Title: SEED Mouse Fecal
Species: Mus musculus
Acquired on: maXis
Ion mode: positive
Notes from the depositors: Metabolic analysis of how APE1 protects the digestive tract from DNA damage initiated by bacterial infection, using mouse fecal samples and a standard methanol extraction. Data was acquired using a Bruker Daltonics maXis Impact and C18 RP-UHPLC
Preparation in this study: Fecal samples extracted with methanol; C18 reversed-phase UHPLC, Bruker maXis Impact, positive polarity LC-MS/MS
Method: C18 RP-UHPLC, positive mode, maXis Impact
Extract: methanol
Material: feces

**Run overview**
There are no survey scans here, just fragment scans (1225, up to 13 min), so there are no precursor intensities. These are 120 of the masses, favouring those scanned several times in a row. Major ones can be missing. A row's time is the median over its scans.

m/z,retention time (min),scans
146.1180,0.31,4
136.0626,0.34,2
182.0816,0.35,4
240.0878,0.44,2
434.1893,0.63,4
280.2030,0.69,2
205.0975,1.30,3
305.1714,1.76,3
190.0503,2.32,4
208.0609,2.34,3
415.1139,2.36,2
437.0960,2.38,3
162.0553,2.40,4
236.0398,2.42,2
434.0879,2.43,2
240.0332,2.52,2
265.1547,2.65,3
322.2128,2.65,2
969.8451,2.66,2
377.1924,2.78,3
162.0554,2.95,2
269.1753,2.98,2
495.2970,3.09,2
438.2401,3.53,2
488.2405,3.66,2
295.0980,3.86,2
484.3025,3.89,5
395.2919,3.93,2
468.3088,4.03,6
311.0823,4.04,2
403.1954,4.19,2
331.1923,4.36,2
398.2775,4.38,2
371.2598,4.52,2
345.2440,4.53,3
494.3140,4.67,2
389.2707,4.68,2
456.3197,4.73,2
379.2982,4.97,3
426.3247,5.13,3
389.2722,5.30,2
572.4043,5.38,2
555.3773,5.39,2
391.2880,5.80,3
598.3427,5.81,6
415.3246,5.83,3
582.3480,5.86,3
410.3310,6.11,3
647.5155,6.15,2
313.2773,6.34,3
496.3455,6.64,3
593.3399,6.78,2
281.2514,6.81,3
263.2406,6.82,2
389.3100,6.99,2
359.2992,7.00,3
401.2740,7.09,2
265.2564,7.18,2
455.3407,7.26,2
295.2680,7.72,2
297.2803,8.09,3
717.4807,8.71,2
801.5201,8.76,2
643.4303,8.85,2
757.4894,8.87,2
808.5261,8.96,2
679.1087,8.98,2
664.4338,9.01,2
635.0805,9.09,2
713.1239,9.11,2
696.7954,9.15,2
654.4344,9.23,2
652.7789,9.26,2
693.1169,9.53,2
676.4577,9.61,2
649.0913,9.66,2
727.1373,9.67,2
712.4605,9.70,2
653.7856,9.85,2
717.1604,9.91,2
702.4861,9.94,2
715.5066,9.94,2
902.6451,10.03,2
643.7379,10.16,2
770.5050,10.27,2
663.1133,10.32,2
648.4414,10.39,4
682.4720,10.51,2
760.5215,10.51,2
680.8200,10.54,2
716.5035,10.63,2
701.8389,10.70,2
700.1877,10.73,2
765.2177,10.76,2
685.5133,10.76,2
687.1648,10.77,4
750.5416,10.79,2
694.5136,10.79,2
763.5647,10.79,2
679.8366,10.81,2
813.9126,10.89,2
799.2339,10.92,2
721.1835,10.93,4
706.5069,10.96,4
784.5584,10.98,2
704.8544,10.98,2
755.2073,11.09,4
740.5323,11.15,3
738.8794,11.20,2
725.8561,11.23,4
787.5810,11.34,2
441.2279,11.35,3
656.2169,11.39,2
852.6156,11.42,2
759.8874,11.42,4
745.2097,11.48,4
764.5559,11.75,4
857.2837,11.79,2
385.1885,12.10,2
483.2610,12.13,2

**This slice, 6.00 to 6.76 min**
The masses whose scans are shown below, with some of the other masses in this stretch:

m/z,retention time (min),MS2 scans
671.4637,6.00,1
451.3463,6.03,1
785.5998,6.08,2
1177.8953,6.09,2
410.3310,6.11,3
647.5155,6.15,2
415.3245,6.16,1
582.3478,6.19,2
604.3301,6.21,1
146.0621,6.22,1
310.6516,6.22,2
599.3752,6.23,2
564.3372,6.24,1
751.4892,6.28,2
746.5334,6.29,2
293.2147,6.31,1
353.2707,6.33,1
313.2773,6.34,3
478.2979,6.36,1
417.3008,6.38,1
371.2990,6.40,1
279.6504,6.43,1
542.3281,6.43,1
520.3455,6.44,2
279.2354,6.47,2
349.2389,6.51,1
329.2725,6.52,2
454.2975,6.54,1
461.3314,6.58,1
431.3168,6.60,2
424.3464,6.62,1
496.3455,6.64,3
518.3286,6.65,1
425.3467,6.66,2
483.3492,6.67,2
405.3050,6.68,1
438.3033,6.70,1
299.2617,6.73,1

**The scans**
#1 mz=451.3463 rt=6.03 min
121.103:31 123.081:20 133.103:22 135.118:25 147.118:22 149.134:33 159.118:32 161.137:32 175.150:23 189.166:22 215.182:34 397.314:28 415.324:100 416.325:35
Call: Tentative composition C27H47O5+. Likely class: Steroids and steroid derivatives.
Fragment ions:
  415.324: C27H43O3+
  397.314: C27H41O2+
  215.182: C16H23+
  189.166: C14H21+
  175.150: C13H19+
  159.118: C12H15+
  149.134: C11H17+
  147.118: C11H15+
  135.118: C10H15+
  133.103: C10H13+
  123.081: C8H11O+
  121.103: C9H13+

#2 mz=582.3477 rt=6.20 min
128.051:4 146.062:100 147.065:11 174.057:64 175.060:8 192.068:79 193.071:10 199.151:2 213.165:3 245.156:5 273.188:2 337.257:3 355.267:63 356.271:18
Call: The ion is C34H48NO7+. Another ion of the same compound would help confirm this.
Fragment ions:
  355.267: C24H35O2+
  245.156: C16H21O2+
  192.068: C10H10NO3+
  174.057: C10H8NO2+
  146.062: C9H8NO+

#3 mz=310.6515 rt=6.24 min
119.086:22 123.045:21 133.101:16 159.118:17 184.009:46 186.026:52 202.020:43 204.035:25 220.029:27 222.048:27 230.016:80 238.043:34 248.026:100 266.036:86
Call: No confident formula. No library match.

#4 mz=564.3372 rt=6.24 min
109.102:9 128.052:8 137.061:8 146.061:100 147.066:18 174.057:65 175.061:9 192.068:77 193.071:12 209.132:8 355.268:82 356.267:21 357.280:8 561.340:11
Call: C34H46NO6+; most likely C34H45NO6 as [M+H]+. No structure assigned. Likely class: Steroids and steroid derivatives.
Structure candidates for C34H45NO6 [M+H]+, most likely first:
  19% CC(CCC(=O)O)C1CCC2C3C(=O)CC4CC(OC(=O)CC5C(=O)Nc6ccccc65)CCC4(C)C3CCC12C (in silico)
  81% other
Fragment ions:
  357.280: C24H37O2+
  355.268: C24H35O2+
  209.132: C16H17+
  192.068: C10H10NO3+
  174.057: C10H8NO2+
  146.061: C9H8NO+
  137.061: C8H9O2+
  128.052: C9H6N+
  109.102: C8H13+

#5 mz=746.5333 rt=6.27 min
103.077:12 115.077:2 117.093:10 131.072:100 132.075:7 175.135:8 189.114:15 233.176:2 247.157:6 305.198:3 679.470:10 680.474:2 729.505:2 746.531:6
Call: C36H76NO14+; most likely C36H72O14 as [M+NH4]+. No structure assigned.
Structure candidates for C36H72O14 [M+NH4]+, most likely first:
  10% CC(O)COC(C)COC(C)COC(C)COC(C)COC(C)COC(C)COC(C)COC(C)COC(C)COC(C)COC(C)C(=O)O (in silico)
  5% CC(O)COC(C)COC(C)COC(C)COC(C)COC(C)COC(C)COC(C)COC(C)COC(C)COC(C)COCCC(=O)O
  85% other
Fragment ions:
  746.531: C36H76NO14+ precursor
  679.470: C35H67O12+
  247.157: C12H23O5+
  189.114: C9H17O4+
  175.135: C9H19O3+
  131.072: C6H11O3+
  117.093: C6H13O2+
  103.077: C5H11O2+

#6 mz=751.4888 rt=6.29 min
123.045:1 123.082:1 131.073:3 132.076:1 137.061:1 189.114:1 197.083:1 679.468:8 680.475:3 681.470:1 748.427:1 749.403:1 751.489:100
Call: Elutes with scan 5, and together they fit one molecule, C36H72O14, as [M+NH4]+ there and [M+Na]+ here. So this ion is probably C36H72NaO14+.
Fragment ions:
  751.489: C36H72NaO14+ precursor
  197.083: C10H13O4+
  189.114: C9H17O4+
  137.061: C8H9O2+
  131.073: C6H11O3+
  123.082: C8H11O+
  123.045: C7H7O2+

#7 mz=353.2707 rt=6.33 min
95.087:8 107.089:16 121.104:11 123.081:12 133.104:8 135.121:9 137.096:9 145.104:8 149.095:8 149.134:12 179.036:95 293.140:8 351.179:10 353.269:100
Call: The ion is C21H37O4+. A better scan would help confirm this.

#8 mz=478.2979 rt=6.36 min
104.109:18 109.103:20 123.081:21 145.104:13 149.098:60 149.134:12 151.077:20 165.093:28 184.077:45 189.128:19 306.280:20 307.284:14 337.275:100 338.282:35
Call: The ion is C23H45NO7P+. Likely class: Glycerophospholipids. A better scan would help confirm this.
Fragment ions:
  338.282: C17H41NO3P+
  337.275: C21H37O3+
  306.280: C20H36NO+
  189.128: C13H17O+
  184.077: C12H10NO+
  165.093: C10H13O2+
  151.077: C9H11O2+
  149.134: C11H17+
  149.098: C10H13O+
  123.081: C8H11O+
  109.103: C8H13+
  104.109: C5H14NO+

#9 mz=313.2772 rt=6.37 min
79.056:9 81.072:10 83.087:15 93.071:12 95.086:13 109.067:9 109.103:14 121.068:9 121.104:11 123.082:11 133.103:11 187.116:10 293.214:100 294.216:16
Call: Tentative composition C19H37O3+. A better scan would help confirm this. Some main peaks are unassigned, so the spectrum may be mixed.

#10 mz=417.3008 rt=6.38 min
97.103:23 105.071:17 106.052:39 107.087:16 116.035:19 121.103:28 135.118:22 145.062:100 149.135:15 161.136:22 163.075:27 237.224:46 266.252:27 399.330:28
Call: C21H41N2O6+; most likely C21H40N2O6 as [M+H]+. No structure assigned.
Structure candidates for C21H40N2O6 [M+H]+, most likely first:
  13% CCCCCCCCCCCCCC(O)CC(=O)NCC(=O)NC(CO)C(=O)O (in silico)
  7% CC(C)CCCCCCCCCCC(O)CC(=O)NCC(=O)NC(CO)C(=O)O (in silico)
  80% other
Fragment ions:
  266.252: C17H32NO+
  237.224: C16H29O+
  163.075: C10H11O2+
  149.135: C11H17+
  145.062: C5H9N2O3+
  135.118: C10H15+
  121.103: C9H13+
  116.035: C4H6NO3+
  107.087: C8H11+
  106.052: C3H8NO3+
  105.071: C8H9+
  97.103: C7H13+

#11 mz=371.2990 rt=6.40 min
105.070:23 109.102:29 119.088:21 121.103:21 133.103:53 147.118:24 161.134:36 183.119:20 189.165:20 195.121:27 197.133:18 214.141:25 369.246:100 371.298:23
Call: Tentative composition C25H39O2+.
Fragment ions:
  371.298: C25H39O2+ precursor
  197.133: C15H17+
  189.165: C14H21+
  183.119: C14H15+
  161.134: C12H17+
  147.118: C11H15+
  133.103: C10H13+
  121.103: C9H13+
  109.102: C8H13+
  105.070: C8H9+

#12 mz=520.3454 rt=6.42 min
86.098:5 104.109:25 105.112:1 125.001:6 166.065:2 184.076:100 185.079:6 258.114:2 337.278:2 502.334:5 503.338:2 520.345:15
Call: C26H51NO7P+; most likely C26H50NO7P as [M+H]+. No structure assigned.
Fragment ions:
  520.345: C26H51NO7P+ precursor
  502.334: C26H49NO6P+
  125.001: C2H6O4P+
  104.109: C5H14NO+
  86.098: C5H12N+

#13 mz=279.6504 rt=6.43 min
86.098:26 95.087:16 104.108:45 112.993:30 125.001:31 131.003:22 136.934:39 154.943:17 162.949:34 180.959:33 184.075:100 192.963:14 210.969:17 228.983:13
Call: No confident formula. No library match.

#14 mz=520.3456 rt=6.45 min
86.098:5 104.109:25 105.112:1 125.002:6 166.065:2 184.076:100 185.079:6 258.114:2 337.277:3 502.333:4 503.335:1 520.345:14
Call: C26H51NO7P+; most likely C26H50NO7P as [M+H]+. No structure assigned. Likely class: Glycerophospholipids.
Fragment ions:
  520.345: C26H51NO7P+ precursor
  125.002: C2H6O4P+
  104.109: C5H14NO+
  86.098: C5H12N+

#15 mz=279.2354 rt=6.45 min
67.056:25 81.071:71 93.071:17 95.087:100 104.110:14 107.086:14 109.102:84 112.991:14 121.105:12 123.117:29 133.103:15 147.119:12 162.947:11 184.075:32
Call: Small ions: 109.102 C8H13+, 95.087 C7H11+, 93.071 C7H9+, 81.071 C6H9+, 67.056 C5H7+. No confident formula. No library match.

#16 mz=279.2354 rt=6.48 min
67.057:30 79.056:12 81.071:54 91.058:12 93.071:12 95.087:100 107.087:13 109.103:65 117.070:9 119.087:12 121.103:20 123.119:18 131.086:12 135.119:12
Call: Probably FA 18:3, C18H30O2, as [M+H]+.
Fragment ions:
  135.119: C10H15+
  131.086: C10H11+
  123.119: C9H15+
  121.103: C9H13+
  119.087: C9H11+
  117.070: C9H9+
  109.103: C8H13+
  107.087: C8H11+
  95.087: C7H11+
  93.071: C7H9+
  81.071: C6H9+
  79.056: C6H7+

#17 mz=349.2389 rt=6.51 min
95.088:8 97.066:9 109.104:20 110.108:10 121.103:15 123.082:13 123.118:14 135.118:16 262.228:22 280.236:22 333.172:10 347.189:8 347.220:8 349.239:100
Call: C19H34NaO4+; most likely C19H34O4 as [M+Na]+. No structure assigned. Another ion of the same compound would help confirm this.
Fragment ions:
  349.239: C19H34NaO4+ precursor
  135.118: C10H15+
  123.118: C9H15+
  123.082: C8H11O+
  121.103: C9H13+
  109.104: C8H13+
  97.066: C6H9O+

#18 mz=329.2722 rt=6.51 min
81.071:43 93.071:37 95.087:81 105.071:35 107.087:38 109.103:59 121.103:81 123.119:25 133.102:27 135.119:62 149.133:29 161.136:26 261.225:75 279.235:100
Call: Tentatively the lipid FA 18:1;O2 methyl ester (C19H36O4, [M+H]+). A better scan would help confirm this.
Fragment ions:
  279.235: C18H31O2+
  261.225: C18H29O+
  149.133: C11H17+
  135.119: C10H15+
  133.102: C10H13+
  123.119: C9H15+
  121.103: C9H13+
  109.103: C8H13+
  107.087: C8H11+
  105.071: C8H9+
  95.087: C7H11+
  93.071: C7H9+
  81.071: C6H9+

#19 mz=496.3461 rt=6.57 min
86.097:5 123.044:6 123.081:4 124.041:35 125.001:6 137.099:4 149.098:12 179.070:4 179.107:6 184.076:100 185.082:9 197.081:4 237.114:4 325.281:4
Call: The ion is C24H51NO7P+. Likely class: Glycerophospholipids. A better scan would help confirm this.
Fragment ions:
  179.107: C11H15O2+
  179.070: C10H11O3+
  149.098: C10H13O+
  125.001: C2H6O4P+
  124.041: C6H6NO2+
  123.044: C7H7O2+
  86.097: C5H12N+

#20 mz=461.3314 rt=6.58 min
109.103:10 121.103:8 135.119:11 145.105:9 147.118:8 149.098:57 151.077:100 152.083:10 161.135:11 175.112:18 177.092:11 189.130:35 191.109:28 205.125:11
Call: C28H45O5+; most likely C28H44O5 as [M+H]+. No structure assigned. Likely class: Prenol lipids. A better scan would help confirm this.
Fragment ions:
  205.125: C13H17O2+
  191.109: C12H15O2+
  189.130: C13H17O+
  177.092: C11H13O2+
  175.112: C12H15O+
  161.135: C12H17+
  151.077: C9H11O2+
  149.098: C10H13O+
  147.118: C11H15+
  135.119: C10H15+
  121.103: C9H13+
  109.103: C8H13+

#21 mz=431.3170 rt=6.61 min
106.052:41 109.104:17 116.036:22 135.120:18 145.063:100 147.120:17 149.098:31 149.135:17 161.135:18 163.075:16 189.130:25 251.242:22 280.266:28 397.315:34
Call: C22H43N2O6+; most likely C22H42N2O6 as [M+H]+. No structure assigned. Likely class: Carboxylic acids and derivatives. A better scan would help confirm this.
Structure candidates for C22H42N2O6 [M+H]+, most likely first:
  27% N-3-hydroxy-13-methyl-hexadecanoyl glycyl-serine, CC(C)CCCCCCCCCCCC(O)CC(=O)NCC(=O)NC(CO)C(=O)O
  4% CCCC(C)CCCCCCCCCC(O)CC(=O)NCC(=O)NC(CO)C(=O)O
  69% other
Fragment ions:
  280.266: C18H34NO+
  189.130: C13H17O+
  163.075: C10H11O2+
  161.135: C12H17+
  149.135: C11H17+
  149.098: C10H13O+
  147.120: C11H15+
  145.063: C5H9N2O3+
  116.036: C4H6NO3+
  106.052: C3H8NO3+

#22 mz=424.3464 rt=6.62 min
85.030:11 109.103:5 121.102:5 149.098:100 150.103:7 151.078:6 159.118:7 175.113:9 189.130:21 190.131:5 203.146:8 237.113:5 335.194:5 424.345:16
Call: Probably CAR 18:2, C25H46NO4, as [M]+. A better scan would help confirm this.
Fragment ions:
  424.345: C25H46NO4+ precursor
  203.146: C14H19O+
  189.130: C13H17O+
  175.113: C12H15O+
  159.118: C12H15+
  151.078: C9H11O2+
  149.098: C10H13O+
  121.102: C9H13+
  109.103: C8H13+
  85.030: C4H5O2+

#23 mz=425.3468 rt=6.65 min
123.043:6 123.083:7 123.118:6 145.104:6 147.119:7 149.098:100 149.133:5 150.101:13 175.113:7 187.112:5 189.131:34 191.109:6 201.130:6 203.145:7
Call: C29H45O2+; most likely C29H44O2 as [M+H]+. No structure assigned. A better scan would help confirm this.
Structure candidates for C29H44O2 [M+H]+, most likely first:
  34% alpha-Tocotrienol, CC(C)=CCCC(C)=CCCC(C)=CCCC1(C)CCc2c(C)c(O)c(C)c(C)c2O1
  8% CC(=CCCC(C)=CCCC(C)=CCCC1(C)CCc2c(C)cc(C)c(C)c2O1)CO (in silico)
  58% other
Fragment ions:
  203.145: C14H19O+
  201.130: C14H17O+
  191.109: C12H15O2+
  187.112: C13H15O+
  175.113: C12H15O+
  149.133: C11H17+
  149.098: C10H13O+
  147.119: C11H15+
  123.118: C9H15+
  123.083: C8H11O+
  123.043: C7H7O2+

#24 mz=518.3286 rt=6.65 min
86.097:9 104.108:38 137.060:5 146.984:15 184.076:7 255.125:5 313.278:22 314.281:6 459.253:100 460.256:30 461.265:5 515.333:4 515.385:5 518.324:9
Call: Lipid LPC 16:0 (C24H50NO7P, [M+Na]+); chains and positions are not fixed.
Fragment ions:
  518.324: C24H50NNaO7P+ precursor
  461.265: C21H43NaO7P+
  459.253: C21H41NaO7P+
  104.108: C5H14NO+
  86.097: C5H12N+

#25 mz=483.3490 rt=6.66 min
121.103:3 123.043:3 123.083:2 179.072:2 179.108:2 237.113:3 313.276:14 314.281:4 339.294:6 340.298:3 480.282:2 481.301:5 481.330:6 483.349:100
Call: Small ions: 123.083 C8H11O+, 121.103 C9H13+. No confident formula. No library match.

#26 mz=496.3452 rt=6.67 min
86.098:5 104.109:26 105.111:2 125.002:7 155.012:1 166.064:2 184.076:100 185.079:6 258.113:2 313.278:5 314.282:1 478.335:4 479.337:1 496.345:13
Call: Comes out with scan 24, and together they fit one molecule, C24H50NO7P, as [M+Na]+ there and [M+H]+ here. So this ion is probably C24H51NO7P+.
Fragment ions:
  496.345: C24H51NO7P+ precursor
  125.002: C2H6O4P+
  104.109: C5H14NO+
  86.098: C5H12N+

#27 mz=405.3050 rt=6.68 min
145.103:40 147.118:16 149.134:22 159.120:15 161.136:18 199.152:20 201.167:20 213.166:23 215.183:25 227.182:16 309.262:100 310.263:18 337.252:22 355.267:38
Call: [M+H]+ of C25H40O4; probably methyl (3alpha)-3-hydroxy-12-oxocholan-24-oate, COC(=O)CCC(C)C1CCC2C3CCC4CC(O)CCC4(C)C3CC(=O)C12C or a near isomer. A better scan would help confirm this.
Structure candidates for C25H40O4 [M+H]+, most likely first:
  42% methyl (3alpha)-3-hydroxy-12-oxocholan-24-oate, COC(=O)CCC(C)C1CCC2C3CCC4CC(O)CCC4(C)C3CC(=O)C12C
  6% COC(=O)CCC(C)C1CCC2C3CCC4CCCCC4(C)C3C(O)C(=O)C12C
  6% 7b-Hydroxy-3-oxo-5b-cholan-24-oate, COC(=O)CCC(C)C1CCC2C3C(O)CC4CC(=O)CCC4(C)C3CCC12C
  4% COC1CCC2(C)C(CCC3C2CC(=O)C2(C)C(C(C)CCC(=O)O)CCC32)C1
  42% other
Fragment ions:
  355.267: C24H35O2+
  337.252: C24H33O+
  309.262: C23H33+
  227.182: C17H23+
  213.166: C16H21+
  201.167: C15H21+
  199.152: C15H19+
  159.120: C12H15+
  149.134: C11H17+
  147.118: C11H15+
  145.103: C11H13+

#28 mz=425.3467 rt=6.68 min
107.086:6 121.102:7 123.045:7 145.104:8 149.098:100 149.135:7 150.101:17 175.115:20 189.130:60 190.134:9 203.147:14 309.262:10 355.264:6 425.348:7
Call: C29H45O2+; most likely C29H44O2 as [M+H]+. No structure assigned. A better scan would help confirm this.
Structure candidates for C29H44O2 [M+H]+, most likely first:
  34% alpha-Tocotrienol, CC(C)=CCCC(C)=CCCC(C)=CCCC1(C)CCc2c(C)c(O)c(C)c(C)c2O1
  8% CC(=CCCC(C)=CCCC(C)=CCCC1(C)CCc2c(C)cc(C)c(C)c2O1)CO (in silico)
  58% other
Fragment ions:
  425.348: C29H45O2+ precursor
  355.264: C24H35O2+
  309.262: C23H33+
  189.130: C13H17O+
  175.115: C12H15O+
  149.135: C11H17+
  149.098: C10H13O+
  123.045: C7H7O2+
  121.102: C9H13+
  107.086: C8H11+

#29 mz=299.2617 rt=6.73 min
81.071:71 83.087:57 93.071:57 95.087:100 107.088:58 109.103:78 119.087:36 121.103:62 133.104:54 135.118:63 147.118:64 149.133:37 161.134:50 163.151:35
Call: Tentatively the lipid FA 18:1;O (C18H34O3, [M+H]+).
Fragment ions:
  163.151: C12H19+
  161.134: C12H17+
  149.133: C11H17+
  147.118: C11H15+
  135.118: C10H15+
  133.104: C10H13+
  121.103: C9H13+
  119.087: C9H11+
  109.103: C8H13+
  107.088: C8H11+
  95.087: C7H11+
  93.071: C7H9+
  83.087: C6H11+
  81.071: C6H9+

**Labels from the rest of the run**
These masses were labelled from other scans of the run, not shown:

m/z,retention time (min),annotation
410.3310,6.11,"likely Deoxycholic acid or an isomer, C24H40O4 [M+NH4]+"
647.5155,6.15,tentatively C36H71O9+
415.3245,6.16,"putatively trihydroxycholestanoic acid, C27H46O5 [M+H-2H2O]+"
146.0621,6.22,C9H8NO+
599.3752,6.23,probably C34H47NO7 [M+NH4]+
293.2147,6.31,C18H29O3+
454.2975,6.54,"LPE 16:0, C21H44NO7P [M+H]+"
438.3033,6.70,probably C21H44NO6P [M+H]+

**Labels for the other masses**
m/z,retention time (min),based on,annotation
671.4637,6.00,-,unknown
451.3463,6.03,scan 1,tentatively C27H47O5+
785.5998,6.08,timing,probably [2M+H]+ of the molecule that gives 410.3310 (likely Deoxycholic acid or an isomer)
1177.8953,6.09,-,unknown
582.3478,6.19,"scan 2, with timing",probably [M+H]+ of the molecule that gives 599.3752 (C34H47NO7)
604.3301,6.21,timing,probably [M+Na]+ of the molecule that gives 599.3752 (C34H47NO7)
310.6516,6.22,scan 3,unknown
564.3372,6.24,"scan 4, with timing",probably [M+H-H2O]+ of the molecule that gives 599.3752 (C34H47NO7)
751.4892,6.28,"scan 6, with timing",probably [M+Na]+ of the molecule that gives 746.5334 (C36H72O14)
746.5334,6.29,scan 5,probably C36H72O14 [M+NH4]+
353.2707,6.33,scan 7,probably C21H37O4+
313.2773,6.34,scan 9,tentatively C19H37O3+ (the spectrum may be mixed)
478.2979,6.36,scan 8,probably C23H45NO7P+
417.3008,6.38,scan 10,probably C21H40N2O6 [M+H]+
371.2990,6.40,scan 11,tentatively C25H39O2+
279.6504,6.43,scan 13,unknown
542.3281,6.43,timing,probably [M+Na]+ of the molecule that gives 520.3455 (C26H50NO7P)
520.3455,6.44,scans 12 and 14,probably C26H50NO7P [M+H]+
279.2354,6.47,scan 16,"likely FA 18:3, C18H30O2 [M+H]+"
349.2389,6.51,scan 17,probably C19H34O4 [M+Na]+
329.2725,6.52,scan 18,"tentatively FA 18:1;O2 methyl ester, C19H36O4 [M+H]+"
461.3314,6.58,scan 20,probably C28H44O5 [M+H]+
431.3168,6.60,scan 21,probably C22H42N2O6 [M+H]+
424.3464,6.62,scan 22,"likely CAR 18:2, C25H46NO4 [M]+"
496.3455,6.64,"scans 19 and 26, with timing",probably [M+H]+ of the molecule that gives 518.3286 (LPC 16:0)
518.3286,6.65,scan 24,"LPC 16:0, C24H50NO7P [M+Na]+"
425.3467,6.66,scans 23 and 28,probably C29H44O2 [M+H]+
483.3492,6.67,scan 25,unknown
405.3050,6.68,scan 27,"likely methyl (3alpha)-3-hydroxy-12-oxocholan-24-oate or an isomer, C25H40O4 [M+H]+"
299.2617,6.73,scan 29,"tentatively FA 18:1;O, C18H34O3 [M+H]+"

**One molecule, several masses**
- At 6.11 min, 2 masses probably come from one molecule, likely Deoxycholic acid or an isomer (C24H40O4): 410.3310 [M+NH4]+ and 785.5998 [2M+H]+.
- At 6.23 min, 4 masses probably come from one molecule, C34H47NO7: 599.3752 [M+NH4]+, 582.3478 [M+H]+, 604.3301 [M+Na]+ and 564.3372 [M+H-H2O]+.
- At 6.29 min, 2 masses probably come from one molecule, C36H72O14: 746.5334 [M+NH4]+ and 751.4892 [M+Na]+.
- At 6.44 min, 2 masses probably come from one molecule, C26H50NO7P: 520.3455 [M+H]+ and 542.3281 [M+Na]+.
- At 6.65 min, 2 masses probably come from one molecule, LPC 16:0 (C24H50NO7P): 518.3286 [M+Na]+ and 496.3455 [M+H]+.